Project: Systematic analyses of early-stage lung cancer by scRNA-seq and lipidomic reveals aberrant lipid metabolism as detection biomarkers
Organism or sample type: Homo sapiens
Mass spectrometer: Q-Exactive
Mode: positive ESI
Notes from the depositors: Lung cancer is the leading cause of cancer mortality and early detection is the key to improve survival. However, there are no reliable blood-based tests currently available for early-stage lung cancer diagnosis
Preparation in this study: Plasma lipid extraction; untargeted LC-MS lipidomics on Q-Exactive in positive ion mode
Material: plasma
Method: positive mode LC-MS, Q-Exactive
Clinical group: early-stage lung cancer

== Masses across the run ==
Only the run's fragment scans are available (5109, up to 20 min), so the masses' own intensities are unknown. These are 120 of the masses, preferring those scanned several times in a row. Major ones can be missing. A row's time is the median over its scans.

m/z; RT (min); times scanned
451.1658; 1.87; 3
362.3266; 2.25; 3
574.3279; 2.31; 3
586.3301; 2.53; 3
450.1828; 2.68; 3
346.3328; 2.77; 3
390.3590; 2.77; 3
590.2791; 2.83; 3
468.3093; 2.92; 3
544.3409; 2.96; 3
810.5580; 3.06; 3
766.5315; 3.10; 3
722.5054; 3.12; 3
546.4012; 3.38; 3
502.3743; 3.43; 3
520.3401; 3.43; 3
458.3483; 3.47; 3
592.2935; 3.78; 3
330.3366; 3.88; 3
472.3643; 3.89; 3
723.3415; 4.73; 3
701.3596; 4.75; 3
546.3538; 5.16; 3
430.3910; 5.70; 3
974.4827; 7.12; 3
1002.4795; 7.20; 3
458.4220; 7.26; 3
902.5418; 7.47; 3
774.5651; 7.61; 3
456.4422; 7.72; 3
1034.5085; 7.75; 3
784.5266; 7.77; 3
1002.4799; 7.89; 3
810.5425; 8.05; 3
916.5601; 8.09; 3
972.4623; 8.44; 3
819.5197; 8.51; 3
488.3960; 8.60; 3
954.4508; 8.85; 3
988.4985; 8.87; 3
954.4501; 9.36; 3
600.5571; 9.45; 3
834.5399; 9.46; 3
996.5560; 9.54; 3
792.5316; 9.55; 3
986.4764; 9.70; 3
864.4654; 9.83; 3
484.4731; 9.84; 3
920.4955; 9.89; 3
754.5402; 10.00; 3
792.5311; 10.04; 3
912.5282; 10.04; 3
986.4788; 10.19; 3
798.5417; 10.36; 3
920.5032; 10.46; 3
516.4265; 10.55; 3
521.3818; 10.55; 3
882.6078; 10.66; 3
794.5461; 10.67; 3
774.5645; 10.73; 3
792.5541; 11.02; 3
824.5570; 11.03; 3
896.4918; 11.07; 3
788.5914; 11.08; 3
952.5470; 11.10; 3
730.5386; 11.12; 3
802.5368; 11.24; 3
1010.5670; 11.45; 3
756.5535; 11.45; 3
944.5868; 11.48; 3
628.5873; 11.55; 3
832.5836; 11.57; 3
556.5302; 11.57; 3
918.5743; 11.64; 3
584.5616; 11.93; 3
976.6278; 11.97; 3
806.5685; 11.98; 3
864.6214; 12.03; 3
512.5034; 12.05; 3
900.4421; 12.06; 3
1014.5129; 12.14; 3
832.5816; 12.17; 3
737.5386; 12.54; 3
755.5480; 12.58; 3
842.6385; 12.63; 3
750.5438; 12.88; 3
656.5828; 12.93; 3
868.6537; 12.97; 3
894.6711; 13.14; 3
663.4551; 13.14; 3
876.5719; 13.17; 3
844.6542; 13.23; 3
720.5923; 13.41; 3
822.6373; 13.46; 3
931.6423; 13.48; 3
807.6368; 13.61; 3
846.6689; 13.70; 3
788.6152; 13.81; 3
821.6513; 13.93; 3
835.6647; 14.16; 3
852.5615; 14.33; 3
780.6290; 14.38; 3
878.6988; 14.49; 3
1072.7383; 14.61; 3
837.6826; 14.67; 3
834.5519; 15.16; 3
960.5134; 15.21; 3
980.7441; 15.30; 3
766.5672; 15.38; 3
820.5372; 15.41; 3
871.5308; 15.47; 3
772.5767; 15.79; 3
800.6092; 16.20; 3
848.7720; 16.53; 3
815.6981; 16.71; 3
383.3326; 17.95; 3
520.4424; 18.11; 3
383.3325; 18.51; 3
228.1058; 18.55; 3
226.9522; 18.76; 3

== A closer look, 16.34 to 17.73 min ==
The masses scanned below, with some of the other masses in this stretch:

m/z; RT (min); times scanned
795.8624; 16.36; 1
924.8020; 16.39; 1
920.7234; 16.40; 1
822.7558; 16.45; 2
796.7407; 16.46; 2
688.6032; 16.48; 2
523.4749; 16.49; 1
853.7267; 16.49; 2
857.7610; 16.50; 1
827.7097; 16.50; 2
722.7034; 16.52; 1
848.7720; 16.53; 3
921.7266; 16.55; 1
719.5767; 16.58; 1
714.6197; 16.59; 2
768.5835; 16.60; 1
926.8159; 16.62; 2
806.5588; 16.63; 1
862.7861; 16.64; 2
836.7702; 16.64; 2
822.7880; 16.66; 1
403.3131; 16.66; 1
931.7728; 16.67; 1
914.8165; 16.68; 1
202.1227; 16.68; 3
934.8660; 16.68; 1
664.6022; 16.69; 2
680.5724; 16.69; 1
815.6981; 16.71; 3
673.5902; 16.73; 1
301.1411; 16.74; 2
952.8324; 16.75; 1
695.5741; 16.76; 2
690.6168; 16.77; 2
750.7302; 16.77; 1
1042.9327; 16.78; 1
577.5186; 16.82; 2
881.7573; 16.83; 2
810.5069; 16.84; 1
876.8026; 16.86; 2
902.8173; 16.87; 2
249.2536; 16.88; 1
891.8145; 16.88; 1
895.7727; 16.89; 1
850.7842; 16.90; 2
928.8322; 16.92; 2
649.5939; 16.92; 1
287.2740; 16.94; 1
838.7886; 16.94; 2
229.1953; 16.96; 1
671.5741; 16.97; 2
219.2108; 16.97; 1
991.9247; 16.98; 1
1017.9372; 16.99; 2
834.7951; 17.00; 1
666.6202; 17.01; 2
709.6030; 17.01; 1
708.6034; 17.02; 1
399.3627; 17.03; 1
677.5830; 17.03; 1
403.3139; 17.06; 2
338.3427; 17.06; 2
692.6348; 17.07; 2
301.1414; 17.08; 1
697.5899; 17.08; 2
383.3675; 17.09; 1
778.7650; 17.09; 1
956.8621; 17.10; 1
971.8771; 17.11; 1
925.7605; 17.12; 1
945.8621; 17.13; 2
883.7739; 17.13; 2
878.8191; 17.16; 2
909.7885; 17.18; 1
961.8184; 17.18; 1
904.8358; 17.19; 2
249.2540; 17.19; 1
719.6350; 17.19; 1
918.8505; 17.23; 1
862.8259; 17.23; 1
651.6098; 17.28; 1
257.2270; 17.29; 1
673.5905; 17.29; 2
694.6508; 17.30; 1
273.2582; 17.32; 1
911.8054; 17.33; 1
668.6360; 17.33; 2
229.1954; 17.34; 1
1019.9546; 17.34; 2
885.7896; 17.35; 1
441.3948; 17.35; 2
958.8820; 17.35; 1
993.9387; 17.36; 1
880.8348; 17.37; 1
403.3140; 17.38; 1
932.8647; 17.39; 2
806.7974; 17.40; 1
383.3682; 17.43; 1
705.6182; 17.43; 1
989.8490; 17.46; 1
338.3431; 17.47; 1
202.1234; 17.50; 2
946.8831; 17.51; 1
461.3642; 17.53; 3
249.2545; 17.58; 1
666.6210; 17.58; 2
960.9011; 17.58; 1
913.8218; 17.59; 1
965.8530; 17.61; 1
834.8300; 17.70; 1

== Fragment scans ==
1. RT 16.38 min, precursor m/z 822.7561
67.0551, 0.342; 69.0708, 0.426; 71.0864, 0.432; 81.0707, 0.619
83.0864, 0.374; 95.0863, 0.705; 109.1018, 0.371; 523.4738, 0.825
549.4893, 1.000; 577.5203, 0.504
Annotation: Level 3: TG 48:1 | C51H96O6 | [M+NH4]+. Sum composition; the individual chains are not resolved.
Peaks: 577.5203: C37H69O4+ | 549.4893: C35H65O4+ | 523.4738: C33H63O4+ | 109.1018: C8H13+ | 95.0863: C7H11+ | 83.0864: C6H11+ | 81.0707: C6H9+ | 71.0864: C5H11+ | 69.0708: C5H9+ | 67.0551: C5H7+

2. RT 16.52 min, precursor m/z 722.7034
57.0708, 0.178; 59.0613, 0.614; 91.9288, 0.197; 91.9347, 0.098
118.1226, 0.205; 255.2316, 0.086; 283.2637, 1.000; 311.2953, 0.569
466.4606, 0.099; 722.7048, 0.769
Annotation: By mass alone: 118.1226 C6H16NO+, 59.0613 C2H7N2+, 57.0708 C4H9+.

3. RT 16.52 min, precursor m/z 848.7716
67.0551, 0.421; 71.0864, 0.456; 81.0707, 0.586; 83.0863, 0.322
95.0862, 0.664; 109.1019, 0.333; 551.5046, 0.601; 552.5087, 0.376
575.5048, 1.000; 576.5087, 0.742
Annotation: Lipid: TG 50:2 (C53H98O6, [M+NH4]+).
Peaks: 575.5048: C37H67O4+ | 551.5046: C35H67O4+ | 109.1019: C8H13+ | 95.0862: C7H11+ | 83.0863: C6H11+ | 81.0707: C6H9+ | 71.0864: C5H11+ | 67.0551: C5H7+

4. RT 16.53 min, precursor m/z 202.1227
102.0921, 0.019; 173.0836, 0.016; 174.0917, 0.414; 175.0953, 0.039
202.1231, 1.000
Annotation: Tentatively 6-ethoxy-2,4-dimethylquinoline, CCOc1ccc2nc(C)cc(C)c2c1 (C13H15NO, [M+H]+).
Possible structures for C13H15NO [M+H]+ (probability): 6-ethoxy-2,4-dimethylquinoline, CCOc1ccc2nc(C)cc(C)c2c1, p=66% | not listed, p=34%
Peaks: 202.1231: precursor | 174.0917: C11H12NO+ | 102.0921: C5H12NO+

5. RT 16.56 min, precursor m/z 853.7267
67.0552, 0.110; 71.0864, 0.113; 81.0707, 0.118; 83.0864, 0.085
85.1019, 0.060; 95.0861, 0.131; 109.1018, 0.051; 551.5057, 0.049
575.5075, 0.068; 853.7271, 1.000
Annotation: Appears at about the same time as scan 3, and the two masses fit one molecule, C53H98O6, as [M+NH4]+ there and [M+Na]+ here. The ion is then C53H98NaO6+.
Peaks: 853.7271: precursor | 109.1018: C8H13+ | 95.0861: C7H11+ | 85.1019: C6H13+ | 83.0864: C6H11+ | 81.0707: C6H9+ | 71.0864: C5H11+ | 67.0552: C5H7+

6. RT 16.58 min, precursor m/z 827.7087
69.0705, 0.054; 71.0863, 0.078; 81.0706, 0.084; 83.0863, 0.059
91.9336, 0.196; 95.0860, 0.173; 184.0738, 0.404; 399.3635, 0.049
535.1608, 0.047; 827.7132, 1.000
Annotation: This mass peaks at the same time as that of scan 1, and the two masses fit one molecule, C51H96O6, as [M+NH4]+ there and [M+Na]+ here. Without that clue: By mass alone: 95.0860 C7H11+, 83.0863 C6H11+, 81.0706 C6H9+, 71.0863 C5H11+, 69.0705 C5H9+.

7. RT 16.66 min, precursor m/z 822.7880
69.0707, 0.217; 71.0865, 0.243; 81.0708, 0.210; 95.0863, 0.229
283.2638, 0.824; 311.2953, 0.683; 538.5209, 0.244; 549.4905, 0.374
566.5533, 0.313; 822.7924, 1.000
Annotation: By mass alone: 95.0863 C7H11+, 81.0708 C6H9+, 71.0865 C5H11+, 69.0707 C5H9+.

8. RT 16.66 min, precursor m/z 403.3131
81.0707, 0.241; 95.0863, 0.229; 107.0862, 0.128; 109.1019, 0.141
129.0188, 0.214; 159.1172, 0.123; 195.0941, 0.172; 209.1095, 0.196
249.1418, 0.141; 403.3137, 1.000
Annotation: By mass alone: 109.1019 C8H13+, 107.0862 C8H11+, 95.0863 C7H11+, 81.0707 C6H9+.

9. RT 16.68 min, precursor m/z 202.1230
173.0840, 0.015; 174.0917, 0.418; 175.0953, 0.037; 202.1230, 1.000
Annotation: Tentatively 6-ethoxy-2,4-dimethylquinoline, CCOc1ccc2nc(C)cc(C)c2c1 (C13H15NO, [M+H]+).
Possible structures for C13H15NO [M+H]+ (probability): 6-ethoxy-2,4-dimethylquinoline, CCOc1ccc2nc(C)cc(C)c2c1, p=66% | not listed, p=34%
Peaks: 202.1230: precursor | 174.0917: C11H12NO+

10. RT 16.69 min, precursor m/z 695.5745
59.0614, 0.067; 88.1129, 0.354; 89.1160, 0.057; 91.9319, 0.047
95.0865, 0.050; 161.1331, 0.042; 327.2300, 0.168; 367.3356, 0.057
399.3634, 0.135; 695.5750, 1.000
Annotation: Ion formula probably C47H76NaO2+.

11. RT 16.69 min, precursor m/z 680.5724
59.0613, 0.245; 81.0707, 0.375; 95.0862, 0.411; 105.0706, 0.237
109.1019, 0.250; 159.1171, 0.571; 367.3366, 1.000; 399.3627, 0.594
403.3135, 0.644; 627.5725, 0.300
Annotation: By mass alone: 109.1019 C8H13+, 105.0706 C8H9+, 95.0862 C7H11+, 81.0707 C6H9+, 59.0613 C2H7N2+.

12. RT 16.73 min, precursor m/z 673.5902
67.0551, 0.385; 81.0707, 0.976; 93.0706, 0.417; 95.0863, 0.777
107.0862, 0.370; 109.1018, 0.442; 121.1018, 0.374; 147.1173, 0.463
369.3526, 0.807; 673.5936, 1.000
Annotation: Probably CE 20:4, C47H76O2, as [M+H]+.
Peaks: 673.5936: precursor | 369.3526: C27H45+ | 147.1173: C11H15+ | 121.1018: C9H13+ | 109.1018: C8H13+ | 107.0862: C8H11+ | 95.0863: C7H11+ | 93.0706: C7H9+ | 81.0707: C6H9+ | 67.0551: C5H7+

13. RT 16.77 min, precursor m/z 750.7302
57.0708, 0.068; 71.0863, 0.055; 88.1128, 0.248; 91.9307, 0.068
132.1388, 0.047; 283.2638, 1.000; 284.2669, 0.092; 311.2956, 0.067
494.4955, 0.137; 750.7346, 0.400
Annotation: By mass alone: 88.1128 C5H14N+, 71.0863 C5H11+, 57.0708 C4H9+. Tentative formulas, best first: C48H96NO4+ 0.19.

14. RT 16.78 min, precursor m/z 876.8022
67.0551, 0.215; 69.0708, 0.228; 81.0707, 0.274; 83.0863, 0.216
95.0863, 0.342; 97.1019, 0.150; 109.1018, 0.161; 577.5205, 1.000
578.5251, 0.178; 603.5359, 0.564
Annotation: triacylglycerol; TG 52:2; C55H102O6; [M+NH4]+.
Peaks: 603.5359: C39H71O4+ | 577.5205: C37H69O4+ | 109.1018: C8H13+ | 97.1019: C7H13+ | 95.0863: C7H11+ | 83.0863: C6H11+ | 81.0707: C6H9+ | 69.0708: C5H9+ | 67.0551: C5H7+

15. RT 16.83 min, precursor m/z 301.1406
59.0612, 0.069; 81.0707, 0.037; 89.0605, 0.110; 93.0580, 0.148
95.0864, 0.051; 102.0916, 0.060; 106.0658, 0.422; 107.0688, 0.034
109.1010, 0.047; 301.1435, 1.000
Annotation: Ion formula probably C16H22NaO4+. A better scan would help confirm this.

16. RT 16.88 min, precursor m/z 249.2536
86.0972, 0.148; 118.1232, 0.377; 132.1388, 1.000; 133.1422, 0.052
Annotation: By mass alone: 132.1388 C7H18NO+, 118.1232 C6H16NO+.

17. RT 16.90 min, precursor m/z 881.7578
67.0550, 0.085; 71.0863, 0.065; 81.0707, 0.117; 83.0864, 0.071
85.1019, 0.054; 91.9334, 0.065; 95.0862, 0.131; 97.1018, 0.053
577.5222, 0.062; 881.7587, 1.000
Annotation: Appears at about the same time as scan 14, and together they fit one molecule, C55H102O6, as [M+NH4]+ there and [M+Na]+ here. That would make the ion C55H102NaO6+.
Peaks: 881.7587: precursor | 97.1018: C7H13+ | 95.0862: C7H11+ | 85.1019: C6H13+ | 83.0864: C6H11+ | 81.0707: C6H9+ | 71.0863: C5H11+ | 67.0550: C5H7+

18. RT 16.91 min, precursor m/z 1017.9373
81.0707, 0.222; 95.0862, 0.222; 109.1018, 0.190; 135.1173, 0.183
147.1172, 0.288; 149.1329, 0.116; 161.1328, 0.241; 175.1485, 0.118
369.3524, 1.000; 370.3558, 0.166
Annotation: By mass alone: 109.1018 C8H13+, 95.0862 C7H11+, 81.0707 C6H9+.

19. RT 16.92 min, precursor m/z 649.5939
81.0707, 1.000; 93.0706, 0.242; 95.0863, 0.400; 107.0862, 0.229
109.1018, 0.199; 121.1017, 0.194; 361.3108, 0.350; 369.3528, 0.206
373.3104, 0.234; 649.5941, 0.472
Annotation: Tentatively the lipid CE 18:2 (C45H76O2, [M+H]+).
Peaks: 649.5941: precursor | 373.3104: C25H41O2+ | 369.3528: C27H45+ | 361.3108: C24H41O2+ | 121.1017: C9H13+ | 109.1018: C8H13+ | 107.0862: C8H11+ | 95.0863: C7H11+ | 93.0706: C7H9+ | 81.0707: C6H9+

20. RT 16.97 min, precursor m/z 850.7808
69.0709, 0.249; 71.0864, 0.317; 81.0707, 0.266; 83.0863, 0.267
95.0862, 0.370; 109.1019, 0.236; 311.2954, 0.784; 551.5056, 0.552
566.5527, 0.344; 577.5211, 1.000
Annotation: Ion formula probably C53H104NO6+. Class: Glycerolipids.
Peaks: 577.5211: C37H69O4+ | 566.5527: C36H72NO3+ | 551.5056: C35H67O4+ | 311.2954: C20H39O2+ | 109.1019: C8H13+ | 95.0862: C7H11+ | 83.0863: C6H11+ | 81.0707: C6H9+ | 71.0864: C5H11+ | 69.0709: C5H9+

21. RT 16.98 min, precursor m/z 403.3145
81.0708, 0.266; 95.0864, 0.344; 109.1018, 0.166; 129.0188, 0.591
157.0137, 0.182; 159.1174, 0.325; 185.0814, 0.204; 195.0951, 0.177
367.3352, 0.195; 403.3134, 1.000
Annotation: By mass alone: 109.1018 C8H13+, 95.0864 C7H11+, 81.0708 C6H9+.

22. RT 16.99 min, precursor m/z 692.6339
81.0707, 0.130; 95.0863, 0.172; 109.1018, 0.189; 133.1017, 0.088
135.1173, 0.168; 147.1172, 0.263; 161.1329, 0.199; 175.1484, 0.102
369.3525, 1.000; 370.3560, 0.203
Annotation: Lipid: CE 20:3 (C47H78O2, [M+NH4]+).
Peaks: 369.3525: C27H45+ | 175.1484: C13H19+ | 161.1329: C12H17+ | 147.1172: C11H15+ | 135.1173: C10H15+ | 133.1017: C10H13+ | 109.1018: C8H13+ | 95.0863: C7H11+ | 81.0707: C6H9+

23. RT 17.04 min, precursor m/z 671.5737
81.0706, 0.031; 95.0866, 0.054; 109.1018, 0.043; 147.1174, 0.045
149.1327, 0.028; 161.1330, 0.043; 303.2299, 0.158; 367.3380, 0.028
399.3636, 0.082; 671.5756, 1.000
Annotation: Appears at about the same time as scan 19, and together they fit one molecule, C45H76O2, as [M+H]+ there and [M+Na]+ here. The ion is then C45H76NaO2+.
Peaks: 671.5756: precursor | 303.2299: C18H32NaO2+ | 161.1330: C12H17+ | 149.1327: C11H17+ | 147.1174: C11H15+ | 109.1018: C8H13+ | 95.0866: C7H11+ | 81.0706: C6H9+

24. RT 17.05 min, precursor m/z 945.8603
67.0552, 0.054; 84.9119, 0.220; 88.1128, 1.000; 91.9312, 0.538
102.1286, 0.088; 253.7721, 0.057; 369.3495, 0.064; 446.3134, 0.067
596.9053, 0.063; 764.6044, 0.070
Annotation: Ion formula probably C59H113N2O6+. This ion alone may not settle the call.
Peaks: 369.3495: C22H45N2O2+ | 102.1286: C6H16N+ | 88.1128: C5H14N+ | 67.0552: C5H7+

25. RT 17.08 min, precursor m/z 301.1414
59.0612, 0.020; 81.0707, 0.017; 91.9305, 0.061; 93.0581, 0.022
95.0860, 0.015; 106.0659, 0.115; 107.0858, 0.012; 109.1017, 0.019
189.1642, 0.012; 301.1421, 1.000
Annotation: Ion formula probably C16H22NaO4+. A better scan would help confirm this.

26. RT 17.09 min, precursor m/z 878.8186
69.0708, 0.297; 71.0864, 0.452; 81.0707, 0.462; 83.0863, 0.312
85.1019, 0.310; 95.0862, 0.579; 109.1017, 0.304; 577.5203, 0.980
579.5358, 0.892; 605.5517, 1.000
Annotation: Level 3: TG 52:1 | C55H104O6 | [M+NH4]+.
Peaks: 605.5517: C39H73O4+ | 579.5358: C37H71O4+ | 577.5203: C37H69O4+ | 109.1017: C8H13+ | 95.0862: C7H11+ | 85.1019: C6H13+ | 83.0863: C6H11+ | 81.0707: C6H9+ | 71.0864: C5H11+ | 69.0708: C5H9+

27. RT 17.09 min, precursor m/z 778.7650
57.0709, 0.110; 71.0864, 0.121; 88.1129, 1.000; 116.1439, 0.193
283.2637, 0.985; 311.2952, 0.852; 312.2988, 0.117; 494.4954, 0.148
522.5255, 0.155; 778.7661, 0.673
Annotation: Ion formula probably C50H100NO4+.
Peaks: 778.7661: precursor | 522.5255: C34H68NO2+ | 494.4954: C32H64NO2+ | 311.2952: C20H39O2+ | 283.2637: C18H35O2+ | 116.1439: C7H18N+ | 88.1129: C5H14N+ | 71.0864: C5H11+ | 57.0709: C4H9+

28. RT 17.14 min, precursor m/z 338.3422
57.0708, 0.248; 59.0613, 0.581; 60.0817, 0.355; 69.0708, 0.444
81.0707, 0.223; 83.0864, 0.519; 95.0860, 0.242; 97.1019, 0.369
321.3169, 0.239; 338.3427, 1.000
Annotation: Ion C22H44NO+, likely [M+H]+ of C22H43NO; structure open.
Peaks: 338.3427: precursor | 321.3169: C22H41O+ | 97.1019: C7H13+ | 95.0860: C7H11+ | 83.0864: C6H11+ | 81.0707: C6H9+ | 69.0708: C5H9+ | 60.0817: C3H10N+ | 57.0708: C4H9+

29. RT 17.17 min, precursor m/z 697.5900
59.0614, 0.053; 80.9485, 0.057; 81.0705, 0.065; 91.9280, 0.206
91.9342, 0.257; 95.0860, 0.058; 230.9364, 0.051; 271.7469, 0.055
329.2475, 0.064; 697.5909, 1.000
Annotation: Comes out with scan 22, and the two masses fit one molecule, C47H78O2, as [M+NH4]+ there and [M+Na]+ here. The ion is then C47H78NaO2+.

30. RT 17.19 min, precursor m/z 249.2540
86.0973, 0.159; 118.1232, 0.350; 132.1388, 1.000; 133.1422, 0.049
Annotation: By mass alone: 132.1388 C7H18NO+, 118.1232 C6H16NO+.

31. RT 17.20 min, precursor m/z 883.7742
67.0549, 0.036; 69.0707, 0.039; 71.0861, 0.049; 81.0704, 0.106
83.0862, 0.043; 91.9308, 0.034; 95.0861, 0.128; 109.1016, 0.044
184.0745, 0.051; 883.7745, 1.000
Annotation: Elutes with scan 26, and together they fit one molecule, C55H104O6, as [M+NH4]+ there and [M+Na]+ here. Without that clue: By mass alone: 109.1016 C8H13+, 95.0861 C7H11+, 83.0862 C6H11+, 81.0704 C6H9+, 71.0861 C5H11+, 69.0707 C5H9+, 67.0549 C5H7+.

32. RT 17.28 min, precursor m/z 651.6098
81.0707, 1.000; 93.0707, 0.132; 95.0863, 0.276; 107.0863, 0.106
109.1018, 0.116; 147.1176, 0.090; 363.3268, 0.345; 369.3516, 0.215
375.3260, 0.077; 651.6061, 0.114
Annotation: Tentatively the lipid CE 18:1 (C45H78O2, [M+H]+).
Peaks: 651.6061: precursor | 375.3260: C25H43O2+ | 369.3516: C27H45+ | 363.3268: C24H43O2+ | 147.1176: C11H15+ | 109.1018: C8H13+ | 107.0863: C8H11+ | 95.0863: C7H11+ | 93.0707: C7H9+ | 81.0707: C6H9+

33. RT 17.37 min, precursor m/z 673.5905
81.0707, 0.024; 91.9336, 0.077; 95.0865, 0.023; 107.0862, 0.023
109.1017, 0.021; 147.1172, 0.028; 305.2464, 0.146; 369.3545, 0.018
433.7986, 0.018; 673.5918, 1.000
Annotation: Elutes with scan 32, and the two masses fit one molecule, C45H78O2, as [M+H]+ there and [M+Na]+ here. So this ion is probably C45H78NaO2+.
Peaks: 673.5918: precursor | 305.2464: C18H34NaO2+ | 147.1172: C11H15+ | 109.1017: C8H13+ | 107.0862: C8H11+ | 95.0865: C7H11+ | 81.0707: C6H9+

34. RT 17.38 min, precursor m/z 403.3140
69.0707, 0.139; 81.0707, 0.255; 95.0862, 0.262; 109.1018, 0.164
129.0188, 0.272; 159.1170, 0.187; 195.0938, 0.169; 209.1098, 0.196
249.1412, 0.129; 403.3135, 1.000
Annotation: By mass alone: 109.1018 C8H13+, 95.0862 C7H11+, 81.0707 C6H9+, 69.0707 C5H9+.

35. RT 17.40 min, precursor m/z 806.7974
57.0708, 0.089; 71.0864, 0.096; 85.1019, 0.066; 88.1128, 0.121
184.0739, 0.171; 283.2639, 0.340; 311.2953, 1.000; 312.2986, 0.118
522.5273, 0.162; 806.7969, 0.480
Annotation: Ion formula probably C52H104NO4+.
Peaks: 806.7969: precursor | 522.5273: C34H68NO2+ | 311.2953: C20H39O2+ | 283.2639: C18H35O2+ | 88.1128: C5H14N+ | 85.1019: C6H13+ | 71.0864: C5H11+ | 57.0708: C4H9+

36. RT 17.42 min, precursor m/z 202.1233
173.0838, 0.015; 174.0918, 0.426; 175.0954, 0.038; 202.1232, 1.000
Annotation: Tentatively 6-ethoxy-2,4-dimethylquinoline, CCOc1ccc2nc(C)cc(C)c2c1 (C13H15NO, [M+H]+).
Possible structures for C13H15NO [M+H]+ (probability): 6-ethoxy-2,4-dimethylquinoline, CCOc1ccc2nc(C)cc(C)c2c1, p=66% | not listed, p=34%
Peaks: 202.1232: precursor | 174.0918: C11H12NO+

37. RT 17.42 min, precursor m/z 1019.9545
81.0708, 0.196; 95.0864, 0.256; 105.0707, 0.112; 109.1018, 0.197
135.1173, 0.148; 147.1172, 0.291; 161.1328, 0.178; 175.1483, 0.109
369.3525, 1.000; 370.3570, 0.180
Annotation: Tentatively CC(C)CCCC(C)C1CCC2C3CC=C4CC(CCCCCCCCC=CCCCCCCCC(=O)OC5CCC6(C)C(=CCC7C6CCC6(C)C(C(C)CCCC(C)C)CCC76)C5)CCC4(C)C3CCC12C or a related isomer (C72H122O2, [M+H]+). A better scan would help confirm this.
Peaks: 369.3525: C27H45+ | 175.1483: C13H19+ | 161.1328: C12H17+ | 147.1172: C11H15+ | 135.1173: C10H15+ | 109.1018: C8H13+ | 105.0707: C8H9+ | 95.0864: C7H11+ | 81.0708: C6H9+

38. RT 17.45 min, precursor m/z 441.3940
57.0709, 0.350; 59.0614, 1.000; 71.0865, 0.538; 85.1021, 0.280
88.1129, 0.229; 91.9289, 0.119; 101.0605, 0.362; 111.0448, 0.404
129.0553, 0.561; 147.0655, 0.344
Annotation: Ion C27H53O4+, likely [M+H]+ of C27H52O4; structure open. Class: Fatty Acyls.
Possible structures for C27H52O4 [M+H]+ (probability): CCCCCCCCCCCCCOC(=O)CCCCC(=O)OCCCCCCCC (in silico), p=14% | not listed, p=86%
Peaks: 147.0655: C6H11O4+ | 129.0553: C6H9O3+ | 111.0448: C6H7O2+ | 101.0605: C5H9O2+ | 85.1021: C6H13+ | 71.0865: C5H11+ | 57.0709: C4H9+

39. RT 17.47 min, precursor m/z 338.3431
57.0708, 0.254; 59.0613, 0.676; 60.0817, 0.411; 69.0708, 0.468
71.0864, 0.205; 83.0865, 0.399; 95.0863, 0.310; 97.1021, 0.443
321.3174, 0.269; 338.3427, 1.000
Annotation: Ion C22H44NO+, likely [M+H]+ of C22H43NO; structure open.
Peaks: 338.3427: precursor | 321.3174: C22H41O+ | 97.1021: C7H13+ | 95.0863: C7H11+ | 83.0865: C6H11+ | 71.0864: C5H11+ | 69.0708: C5H9+ | 60.0817: C3H10N+ | 57.0708: C4H9+

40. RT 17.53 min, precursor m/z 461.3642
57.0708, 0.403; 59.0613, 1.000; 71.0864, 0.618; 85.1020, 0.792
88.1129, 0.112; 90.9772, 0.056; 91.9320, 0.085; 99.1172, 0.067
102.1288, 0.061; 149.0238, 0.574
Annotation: The ion is C29H49O4+. Class: Benzene and substituted derivatives.
Peaks: 149.0238: C8H5O3+ | 99.1172: C7H15+ | 85.1020: C6H13+ | 71.0864: C5H11+ | 57.0708: C4H9+

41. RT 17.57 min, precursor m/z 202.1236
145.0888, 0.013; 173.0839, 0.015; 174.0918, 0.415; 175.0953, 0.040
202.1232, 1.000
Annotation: Tentatively 6-ethoxy-2,4-dimethylquinoline, CCOc1ccc2nc(C)cc(C)c2c1 (C13H15NO, [M+H]+). Class: Quinolines and derivatives.
Possible structures for C13H15NO [M+H]+ (probability): 6-ethoxy-2,4-dimethylquinoline, CCOc1ccc2nc(C)cc(C)c2c1, p=67% | not listed, p=33%
Peaks: 202.1232: precursor | 174.0918: C11H12NO+

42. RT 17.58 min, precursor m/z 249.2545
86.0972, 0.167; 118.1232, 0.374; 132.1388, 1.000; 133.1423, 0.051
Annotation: By mass alone: 132.1388 C7H18NO+, 118.1232 C6H16NO+.

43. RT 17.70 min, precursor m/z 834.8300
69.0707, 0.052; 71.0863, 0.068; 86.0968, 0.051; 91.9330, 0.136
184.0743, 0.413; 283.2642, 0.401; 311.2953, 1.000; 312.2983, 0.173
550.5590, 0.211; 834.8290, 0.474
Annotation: By mass alone: 86.0968 C5H12N+, 71.0863 C5H11+, 69.0707 C5H9+.

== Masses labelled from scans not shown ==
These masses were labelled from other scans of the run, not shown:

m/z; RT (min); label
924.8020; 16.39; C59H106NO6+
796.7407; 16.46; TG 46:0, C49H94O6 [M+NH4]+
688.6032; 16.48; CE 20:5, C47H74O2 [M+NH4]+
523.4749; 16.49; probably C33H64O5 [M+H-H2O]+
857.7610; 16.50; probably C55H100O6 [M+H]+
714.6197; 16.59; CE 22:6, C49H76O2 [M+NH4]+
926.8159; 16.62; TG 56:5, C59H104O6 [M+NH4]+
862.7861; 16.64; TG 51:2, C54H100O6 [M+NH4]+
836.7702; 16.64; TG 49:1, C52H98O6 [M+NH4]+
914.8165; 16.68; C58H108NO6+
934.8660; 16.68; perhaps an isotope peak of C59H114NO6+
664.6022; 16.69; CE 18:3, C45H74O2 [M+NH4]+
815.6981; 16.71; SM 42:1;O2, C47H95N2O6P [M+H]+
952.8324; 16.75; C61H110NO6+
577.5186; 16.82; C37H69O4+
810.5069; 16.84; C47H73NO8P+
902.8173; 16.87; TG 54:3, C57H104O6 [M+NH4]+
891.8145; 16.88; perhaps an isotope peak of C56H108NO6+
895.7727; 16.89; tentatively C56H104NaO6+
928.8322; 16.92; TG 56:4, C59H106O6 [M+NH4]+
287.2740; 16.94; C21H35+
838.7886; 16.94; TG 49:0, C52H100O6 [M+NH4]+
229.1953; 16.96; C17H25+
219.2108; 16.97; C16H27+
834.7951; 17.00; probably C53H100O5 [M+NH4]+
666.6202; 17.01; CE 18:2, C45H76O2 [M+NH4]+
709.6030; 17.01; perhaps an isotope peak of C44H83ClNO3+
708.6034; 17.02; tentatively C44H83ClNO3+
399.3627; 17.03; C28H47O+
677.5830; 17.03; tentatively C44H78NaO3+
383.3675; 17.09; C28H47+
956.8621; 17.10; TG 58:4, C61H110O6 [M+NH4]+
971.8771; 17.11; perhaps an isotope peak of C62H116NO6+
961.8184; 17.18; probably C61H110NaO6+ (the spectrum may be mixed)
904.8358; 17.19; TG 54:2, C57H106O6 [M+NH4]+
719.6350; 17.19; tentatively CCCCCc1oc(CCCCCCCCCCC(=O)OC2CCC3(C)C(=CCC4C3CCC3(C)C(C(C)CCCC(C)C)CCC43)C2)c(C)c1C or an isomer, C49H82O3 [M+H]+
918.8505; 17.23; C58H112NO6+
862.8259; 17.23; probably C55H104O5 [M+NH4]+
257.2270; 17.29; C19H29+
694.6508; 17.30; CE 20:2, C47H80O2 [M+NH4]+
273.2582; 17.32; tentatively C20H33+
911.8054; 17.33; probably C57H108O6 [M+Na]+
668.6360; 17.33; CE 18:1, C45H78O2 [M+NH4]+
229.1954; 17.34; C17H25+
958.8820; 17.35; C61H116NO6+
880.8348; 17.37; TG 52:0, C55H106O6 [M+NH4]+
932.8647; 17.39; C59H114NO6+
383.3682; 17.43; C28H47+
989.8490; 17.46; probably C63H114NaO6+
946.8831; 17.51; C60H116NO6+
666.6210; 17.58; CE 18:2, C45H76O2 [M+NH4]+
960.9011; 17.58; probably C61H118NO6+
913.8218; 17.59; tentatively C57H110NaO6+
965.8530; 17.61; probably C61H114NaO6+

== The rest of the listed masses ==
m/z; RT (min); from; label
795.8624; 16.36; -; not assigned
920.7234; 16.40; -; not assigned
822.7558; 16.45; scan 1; TG 48:1, C51H96O6 [M+NH4]+
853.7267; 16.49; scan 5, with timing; probably [M+Na]+ of the molecule that gives 848.7720 (TG 50:2)
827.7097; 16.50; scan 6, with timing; probably [M+Na]+ of the molecule that gives 822.7558 (TG 48:1)
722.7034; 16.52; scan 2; not assigned
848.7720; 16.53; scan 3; TG 50:2, C53H98O6 [M+NH4]+
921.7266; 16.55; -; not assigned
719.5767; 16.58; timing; probably [M+Na]+ of the molecule that gives 714.6197 (CE 22:6)
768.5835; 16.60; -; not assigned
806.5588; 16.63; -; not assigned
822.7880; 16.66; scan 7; not assigned
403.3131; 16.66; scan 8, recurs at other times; not assigned (perhaps background, or a peak's tail)
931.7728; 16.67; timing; probably [M+Na]+ of the molecule that gives 926.8159 (TG 56:5)
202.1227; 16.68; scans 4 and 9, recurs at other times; tentatively 6-ethoxy-2,4-dimethylquinoline, C13H15NO [M+H]+ (perhaps background, or a peak's tail)
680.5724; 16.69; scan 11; not assigned
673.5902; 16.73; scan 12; likely CE 20:4, C47H76O2 [M+H]+
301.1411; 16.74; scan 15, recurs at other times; tentatively C16H22NaO4+ (perhaps background, or a peak's tail)
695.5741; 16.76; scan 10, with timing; probably [M+Na]+ of the molecule that gives 673.5902 (likely CE 20:4)
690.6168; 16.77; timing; probably [M+NH4]+ of the molecule that gives 673.5902 (likely CE 20:4)
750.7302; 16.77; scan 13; not assigned
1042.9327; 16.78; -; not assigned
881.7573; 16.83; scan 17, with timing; probably [M+Na]+ of the molecule that gives 876.8026 (TG 52:2)
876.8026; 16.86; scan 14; TG 52:2, C55H102O6 [M+NH4]+
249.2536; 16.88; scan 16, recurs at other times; not assigned (perhaps background, or a peak's tail)
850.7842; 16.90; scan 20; tentatively C53H104NO6+
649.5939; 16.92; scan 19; tentatively CE 18:2, C45H76O2 [M+H]+
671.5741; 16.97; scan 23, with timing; probably [M+Na]+ of the molecule that gives 666.6202 (CE 18:2)
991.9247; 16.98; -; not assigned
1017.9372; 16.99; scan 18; not assigned
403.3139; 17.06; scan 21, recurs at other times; not assigned (perhaps background, or a peak's tail)
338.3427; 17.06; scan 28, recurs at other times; probably C22H43NO [M+H]+ (perhaps background, or a peak's tail)
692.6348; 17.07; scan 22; CE 20:3, C47H78O2 [M+NH4]+
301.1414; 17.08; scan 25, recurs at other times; tentatively C16H22NaO4+ (perhaps background, or a peak's tail)
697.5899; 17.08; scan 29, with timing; probably [M+Na]+ of the molecule that gives 692.6348 (CE 20:3)
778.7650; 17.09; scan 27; tentatively C50H100NO4+
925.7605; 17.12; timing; probably [M+K]+ of the molecule that gives 904.8358 (TG 54:2)
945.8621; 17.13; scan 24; tentatively C59H113N2O6+
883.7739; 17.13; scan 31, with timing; probably [M+Na]+ of the molecule that gives 878.8191 (TG 52:1)
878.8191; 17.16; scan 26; TG 52:1, C55H104O6 [M+NH4]+
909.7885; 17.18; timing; probably [M+Na]+ of the molecule that gives 904.8358 (TG 54:2)
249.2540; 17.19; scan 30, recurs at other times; not assigned (perhaps background, or a peak's tail)
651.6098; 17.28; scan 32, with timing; probably [M+H]+ of the molecule that gives 668.6360 (CE 18:1)
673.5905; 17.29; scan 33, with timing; probably [M+Na]+ of the molecule that gives 668.6360 (CE 18:1)
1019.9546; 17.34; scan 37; tentatively CC(C)CCCC(C)C1CCC2C3CC=C4CC(CCCCCCCCC=CCCCCCCCC(=O)OC5CCC6(C)C(=CCC7C6CCC6(C)C(C(C)CCCC(C)C)CCC76)C5)CCC4(C)C3CCC12C or an isomer, C72H122O2 [M+H]+
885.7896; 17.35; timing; probably [M+Na]+ of the molecule that gives 880.8348 (TG 52:0)
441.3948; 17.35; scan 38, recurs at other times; probably C27H52O4 [M+H]+ (perhaps background, or a peak's tail)
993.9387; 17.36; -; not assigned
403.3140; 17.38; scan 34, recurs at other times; not assigned (perhaps background, or a peak's tail)
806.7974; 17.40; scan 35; tentatively C52H104NO4+
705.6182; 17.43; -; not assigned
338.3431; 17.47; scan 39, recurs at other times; probably C22H43NO [M+H]+ (perhaps background, or a peak's tail)
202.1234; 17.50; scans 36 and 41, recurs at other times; tentatively 6-ethoxy-2,4-dimethylquinoline, C13H15NO [M+H]+ (perhaps background, or a peak's tail)
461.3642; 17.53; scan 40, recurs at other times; C29H49O4+ (perhaps background, or a peak's tail)
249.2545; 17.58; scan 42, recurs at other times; not assigned (perhaps background, or a peak's tail)
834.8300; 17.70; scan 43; not assigned

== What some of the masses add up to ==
- At 16.45 min, 2 masses probably come from one molecule, TG 48:1 (C51H96O6): 822.7558 [M+NH4]+ and 827.7097 [M+Na]+.
- At 16.53 min, 2 masses probably come from one molecule, TG 50:2 (C53H98O6): 848.7720 [M+NH4]+ and 853.7267 [M+Na]+.
- At 16.59 min, 2 masses probably come from one molecule, CE 22:6 (C49H76O2): 714.6197 [M+NH4]+ and 719.5767 [M+Na]+.
- At 16.62 min, 2 masses probably come from one molecule, TG 56:5 (C59H104O6): 926.8159 [M+NH4]+ and 931.7728 [M+Na]+.
- At 16.73 min, 3 masses probably come from one molecule, likely CE 20:4 (C47H76O2): 673.5902 [M+H]+, 695.5741 [M+Na]+ and 690.6168 [M+NH4]+.
- At 16.86 min, 2 masses probably come from one molecule, TG 52:2 (C55H102O6): 876.8026 [M+NH4]+ and 881.7573 [M+Na]+.
- At 17.01 min, 2 masses probably come from one molecule, CE 18:2 (C45H76O2): 666.6202 [M+NH4]+ and 671.5741 [M+Na]+.
- At 17.07 min, 2 masses probably come from one molecule, CE 20:3 (C47H78O2): 692.6348 [M+NH4]+ and 697.5899 [M+Na]+.
- At 17.16 min, 2 masses probably come from one molecule, TG 52:1 (C55H104O6): 878.8191 [M+NH4]+ and 883.7739 [M+Na]+.
- At 17.19 min, 3 masses probably come from one molecule, TG 54:2 (C57H106O6): 904.8358 [M+NH4]+, 909.7885 [M+Na]+ and 925.7605 [M+K]+.
- At 17.33 min, 3 masses probably come from one molecule, CE 18:1 (C45H78O2): 668.6360 [M+NH4]+, 651.6098 [M+H]+ and 673.5905 [M+Na]+.
- At 17.37 min, 2 masses probably come from one molecule, TG 52:0 (C55H106O6): 880.8348 [M+NH4]+ and 885.7896 [M+Na]+.